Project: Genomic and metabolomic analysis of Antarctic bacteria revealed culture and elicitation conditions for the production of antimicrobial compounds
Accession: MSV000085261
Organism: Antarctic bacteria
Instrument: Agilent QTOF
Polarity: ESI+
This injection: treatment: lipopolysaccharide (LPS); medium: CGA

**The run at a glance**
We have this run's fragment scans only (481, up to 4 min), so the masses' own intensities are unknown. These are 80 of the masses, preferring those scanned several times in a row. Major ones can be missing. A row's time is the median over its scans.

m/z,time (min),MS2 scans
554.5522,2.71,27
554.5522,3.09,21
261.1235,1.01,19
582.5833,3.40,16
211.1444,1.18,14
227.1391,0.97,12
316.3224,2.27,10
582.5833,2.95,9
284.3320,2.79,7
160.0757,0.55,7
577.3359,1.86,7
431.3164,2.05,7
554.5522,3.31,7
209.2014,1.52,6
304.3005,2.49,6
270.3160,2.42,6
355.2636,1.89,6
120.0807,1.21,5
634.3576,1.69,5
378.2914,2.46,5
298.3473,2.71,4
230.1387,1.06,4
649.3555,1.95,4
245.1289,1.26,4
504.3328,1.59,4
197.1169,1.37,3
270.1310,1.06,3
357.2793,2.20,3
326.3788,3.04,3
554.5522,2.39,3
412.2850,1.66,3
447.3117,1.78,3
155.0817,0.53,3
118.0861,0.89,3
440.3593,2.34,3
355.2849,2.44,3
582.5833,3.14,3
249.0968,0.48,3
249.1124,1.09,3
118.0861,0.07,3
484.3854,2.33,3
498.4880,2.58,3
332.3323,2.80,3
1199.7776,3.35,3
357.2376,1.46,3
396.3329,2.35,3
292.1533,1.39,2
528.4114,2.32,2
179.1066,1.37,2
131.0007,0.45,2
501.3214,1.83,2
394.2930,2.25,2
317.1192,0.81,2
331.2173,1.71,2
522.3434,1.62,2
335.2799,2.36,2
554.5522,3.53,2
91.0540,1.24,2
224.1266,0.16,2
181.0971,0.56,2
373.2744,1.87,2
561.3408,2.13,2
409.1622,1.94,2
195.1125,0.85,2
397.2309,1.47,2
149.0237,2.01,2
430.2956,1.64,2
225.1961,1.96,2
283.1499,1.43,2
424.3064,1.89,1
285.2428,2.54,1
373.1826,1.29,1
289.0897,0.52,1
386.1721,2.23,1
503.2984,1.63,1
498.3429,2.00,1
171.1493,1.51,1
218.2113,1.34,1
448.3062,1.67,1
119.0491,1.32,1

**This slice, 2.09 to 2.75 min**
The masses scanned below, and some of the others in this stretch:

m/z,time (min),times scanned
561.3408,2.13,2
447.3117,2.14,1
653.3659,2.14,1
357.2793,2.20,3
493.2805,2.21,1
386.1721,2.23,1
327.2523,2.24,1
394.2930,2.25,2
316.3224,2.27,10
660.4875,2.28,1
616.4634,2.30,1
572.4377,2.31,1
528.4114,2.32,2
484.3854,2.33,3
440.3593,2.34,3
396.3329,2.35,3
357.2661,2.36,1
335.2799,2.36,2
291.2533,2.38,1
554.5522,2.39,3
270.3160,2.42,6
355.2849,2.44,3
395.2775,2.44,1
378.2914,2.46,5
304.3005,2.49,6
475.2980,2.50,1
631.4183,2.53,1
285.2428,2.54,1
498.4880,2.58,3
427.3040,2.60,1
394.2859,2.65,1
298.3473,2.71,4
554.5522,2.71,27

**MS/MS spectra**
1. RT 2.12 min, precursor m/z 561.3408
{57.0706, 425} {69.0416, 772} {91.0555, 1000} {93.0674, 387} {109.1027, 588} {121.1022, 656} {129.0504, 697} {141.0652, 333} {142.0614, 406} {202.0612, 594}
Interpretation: Low-mass fragments fit 121.1022 C9H13+, 57.0706 C4H9+. Formula: undetermined. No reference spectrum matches.

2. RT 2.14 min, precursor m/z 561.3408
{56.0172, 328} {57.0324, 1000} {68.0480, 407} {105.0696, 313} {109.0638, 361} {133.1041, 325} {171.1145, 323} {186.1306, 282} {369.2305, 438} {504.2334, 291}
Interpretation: Tentative composition C32H49O8+.

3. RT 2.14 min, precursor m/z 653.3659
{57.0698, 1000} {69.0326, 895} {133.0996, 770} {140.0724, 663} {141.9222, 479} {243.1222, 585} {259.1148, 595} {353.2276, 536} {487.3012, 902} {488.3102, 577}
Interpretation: Low-mass fragments fit 57.0698 C4H9+. Formula: undetermined. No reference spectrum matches.

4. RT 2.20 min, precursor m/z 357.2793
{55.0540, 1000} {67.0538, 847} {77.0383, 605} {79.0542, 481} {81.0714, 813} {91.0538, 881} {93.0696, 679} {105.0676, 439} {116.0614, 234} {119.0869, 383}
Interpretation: Tentative composition C24H37O2+. Estimated probability 0.56.
Peak assignments:
- 93.0696 C7H9+
- 91.0538 C7H7+
- 79.0542 C6H7+
- 77.0383 C6H5+
- 67.0538 C5H7+
- 55.0540 C4H7+

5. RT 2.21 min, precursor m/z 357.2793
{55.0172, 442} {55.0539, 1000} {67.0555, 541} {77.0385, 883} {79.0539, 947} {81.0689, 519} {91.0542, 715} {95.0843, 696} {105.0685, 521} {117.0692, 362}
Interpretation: Tentative composition C24H37O2+. Estimated probability 0.56.
Peak assignments:
- 117.0692 C9H9+
- 105.0685 C8H9+
- 95.0843 C7H11+
- 91.0542 C7H7+
- 81.0689 C6H9+
- 79.0539 C6H7+
- 77.0385 C6H5+
- 67.0555 C5H7+
- 55.0539 C4H7+
- 55.0172 C3H3O+

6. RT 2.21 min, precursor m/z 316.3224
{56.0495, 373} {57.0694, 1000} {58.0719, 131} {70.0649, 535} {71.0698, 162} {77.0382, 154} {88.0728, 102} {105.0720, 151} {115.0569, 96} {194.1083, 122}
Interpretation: [M+H]+ of C19H41NO2; a weak lead is 2-[2-hydroxyethyl(pentadecyl)amino]ethanol, CCCCCCCCCCCCCCCN(CCO)CCO or something close to it. Estimated probability 0.51. Class: Organonitrogen compounds. A better scan would help confirm this.
Peak assignments:
- 70.0649 C4H8N+
- 57.0694 C4H9+
- 56.0495 C3H6N+

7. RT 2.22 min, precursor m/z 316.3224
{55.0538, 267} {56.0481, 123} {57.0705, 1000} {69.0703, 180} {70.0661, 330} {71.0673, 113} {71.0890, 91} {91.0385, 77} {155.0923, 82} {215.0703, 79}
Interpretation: Ion C19H42NO2+, likely [M+H]+ of C19H41NO2; structure open. Estimated probability 0.74.
Ranked candidates for C19H41NO2 [M+H]+:
- 2-[2-hydroxyethyl(pentadecyl)amino]ethanol, CCCCCCCCCCCCCCCN(CCO)CCO: 0.10
- something else: 0.90
Peak assignments:
- 70.0661 C4H8N+
- 69.0703 C5H9+
- 57.0705 C4H9+
- 56.0481 C3H6N+
- 55.0538 C4H7+

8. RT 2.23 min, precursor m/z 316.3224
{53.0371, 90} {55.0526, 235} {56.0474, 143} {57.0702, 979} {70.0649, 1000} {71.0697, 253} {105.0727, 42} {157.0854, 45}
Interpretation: [M+H]+ of C19H41NO2; a weak lead is 2-[2-hydroxyethyl(pentadecyl)amino]ethanol, CCCCCCCCCCCCCCCN(CCO)CCO or something close to it. Estimated probability 0.54. Class: Organonitrogen compounds.
Peak assignments:
- 70.0649 C4H8N+
- 57.0702 C4H9+
- 55.0526 C4H7+
- 53.0371 C4H5+

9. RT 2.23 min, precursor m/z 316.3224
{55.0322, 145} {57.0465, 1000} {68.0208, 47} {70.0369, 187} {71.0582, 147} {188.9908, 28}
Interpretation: Tentative composition C19H42NO2+. A better scan would help confirm this. Some main peaks are unassigned, so the spectrum may be mixed.

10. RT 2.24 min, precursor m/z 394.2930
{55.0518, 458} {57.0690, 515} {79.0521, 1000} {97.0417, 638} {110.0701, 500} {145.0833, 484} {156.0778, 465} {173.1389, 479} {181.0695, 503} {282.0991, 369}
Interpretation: Tentative composition C23H40NO4+. Some main peaks are unassigned, so the spectrum may be mixed.

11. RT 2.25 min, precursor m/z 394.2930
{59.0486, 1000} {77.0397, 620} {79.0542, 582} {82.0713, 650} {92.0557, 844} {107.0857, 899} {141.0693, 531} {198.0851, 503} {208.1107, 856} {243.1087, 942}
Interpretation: Tentative composition C23H40NO4+. This ion alone may not settle the call. Estimated probability 0.53.
Peak assignments:
- 208.1107 C15H14N+
- 141.0693 C11H9+
- 107.0857 C8H11+
- 79.0542 C6H7+
- 77.0397 C6H5+
- 59.0486 C3H7O+

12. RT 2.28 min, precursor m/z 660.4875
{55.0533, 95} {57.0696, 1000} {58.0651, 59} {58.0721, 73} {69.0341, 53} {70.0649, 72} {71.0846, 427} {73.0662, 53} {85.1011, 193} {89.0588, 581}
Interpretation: Ion C32H70NO12+, likely [M+NH4]+ of C32H66O12; structure open. Estimated probability 0.94. Class: Organooxygen compounds.
Ranked candidates for C32H66O12 [M+NH4]+:
- CCCCCCCCCCOCCOCCOCCOCCOCCOCCOCCOCCOCCOCCOCCO: 0.49
- CC(C)CCCCCCCOCCOCCOCCOCCOCCOCCOCCOCCOCCOCCOCCO: 0.04
- something else: 0.47
Peak assignments:
- 89.0588 C4H9O2+
- 85.1011 C6H13+
- 73.0662 C4H9O+
- 71.0846 C5H11+
- 69.0341 C4H5O+
- 57.0696 C4H9+
- 55.0533 C4H7+

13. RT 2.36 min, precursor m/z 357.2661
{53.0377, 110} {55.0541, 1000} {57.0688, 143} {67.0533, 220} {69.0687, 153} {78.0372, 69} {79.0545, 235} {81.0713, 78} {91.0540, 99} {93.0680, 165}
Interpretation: Ion C20H37O5+, likely [M+H]+ of C20H36O5; structure open. Estimated probability 0.93.
Peak assignments:
- 93.0680 C7H9+
- 91.0540 C7H7+
- 79.0545 C6H7+
- 69.0687 C5H9+
- 67.0533 C5H7+
- 57.0688 C4H9+
- 55.0541 C4H7+
- 53.0377 C4H5+

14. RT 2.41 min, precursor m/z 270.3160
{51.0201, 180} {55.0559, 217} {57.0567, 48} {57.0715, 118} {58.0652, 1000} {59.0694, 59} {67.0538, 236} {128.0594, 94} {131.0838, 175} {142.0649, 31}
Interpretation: The ion is C18H40N+. Estimated probability 0.99. Class: Organonitrogen compounds.
Ranked candidates:
- Dimethyldioctylammonium, CCCCCCCC[N+](C)(C)CCCCCCCC as [M]+: 0.10
- N,N-dimethylhexadecan-1-amine, CCCCCCCCCCCCCCCCN(C)C as [M+H]+: 0.08
- something else: 0.82
Peak assignments:
- 58.0652 C3H8N+

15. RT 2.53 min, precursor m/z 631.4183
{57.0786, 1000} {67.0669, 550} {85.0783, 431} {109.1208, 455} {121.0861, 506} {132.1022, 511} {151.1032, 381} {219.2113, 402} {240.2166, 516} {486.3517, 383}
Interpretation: Formula: undetermined. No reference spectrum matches.

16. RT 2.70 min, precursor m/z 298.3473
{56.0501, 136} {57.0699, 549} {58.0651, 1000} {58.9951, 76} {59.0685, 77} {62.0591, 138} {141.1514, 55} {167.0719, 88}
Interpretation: The ion is C20H44N+. Estimated probability 0.98. Class: Organonitrogen compounds.
Peak assignments:
- 58.0651 C3H8N+
- 57.0699 C4H9+

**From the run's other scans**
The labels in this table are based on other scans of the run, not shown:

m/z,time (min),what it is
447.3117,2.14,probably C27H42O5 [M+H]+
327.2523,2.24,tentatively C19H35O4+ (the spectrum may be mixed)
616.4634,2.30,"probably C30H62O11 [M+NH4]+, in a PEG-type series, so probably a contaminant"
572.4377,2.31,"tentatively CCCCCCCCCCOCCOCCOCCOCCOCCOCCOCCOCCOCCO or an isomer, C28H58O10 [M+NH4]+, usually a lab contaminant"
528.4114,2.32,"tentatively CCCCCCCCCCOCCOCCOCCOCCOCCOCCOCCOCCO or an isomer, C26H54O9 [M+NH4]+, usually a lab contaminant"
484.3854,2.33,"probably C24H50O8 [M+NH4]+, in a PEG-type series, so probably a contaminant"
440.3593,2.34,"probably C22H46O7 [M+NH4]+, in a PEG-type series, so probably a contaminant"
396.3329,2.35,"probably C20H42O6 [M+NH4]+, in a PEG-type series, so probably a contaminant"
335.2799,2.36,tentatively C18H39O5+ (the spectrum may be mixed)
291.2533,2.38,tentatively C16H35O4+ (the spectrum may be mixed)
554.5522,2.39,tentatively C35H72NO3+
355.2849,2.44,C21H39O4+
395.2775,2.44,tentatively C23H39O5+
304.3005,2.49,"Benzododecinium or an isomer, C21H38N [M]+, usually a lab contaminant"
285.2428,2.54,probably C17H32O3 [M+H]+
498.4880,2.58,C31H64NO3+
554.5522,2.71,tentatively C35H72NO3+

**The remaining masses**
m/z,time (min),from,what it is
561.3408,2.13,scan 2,tentatively C32H49O8+
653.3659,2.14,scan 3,unknown
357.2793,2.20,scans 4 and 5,tentatively C24H37O2+
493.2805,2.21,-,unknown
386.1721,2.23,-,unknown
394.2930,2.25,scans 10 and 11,tentatively C23H40NO4+ (the spectrum may be mixed)
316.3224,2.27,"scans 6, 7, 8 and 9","tentatively 2-[2-hydroxyethyl(pentadecyl)amino]ethanol or an isomer, C19H41NO2 [M+H]+, usually a lab contaminant"
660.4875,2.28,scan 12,"probably C32H66O12 [M+NH4]+, in a PEG-type series, so probably a contaminant"
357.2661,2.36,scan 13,probably C20H36O5 [M+H]+
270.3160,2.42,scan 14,C18H40N+
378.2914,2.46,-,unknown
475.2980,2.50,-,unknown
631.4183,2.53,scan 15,unknown
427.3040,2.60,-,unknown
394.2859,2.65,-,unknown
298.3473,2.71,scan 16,C20H44N+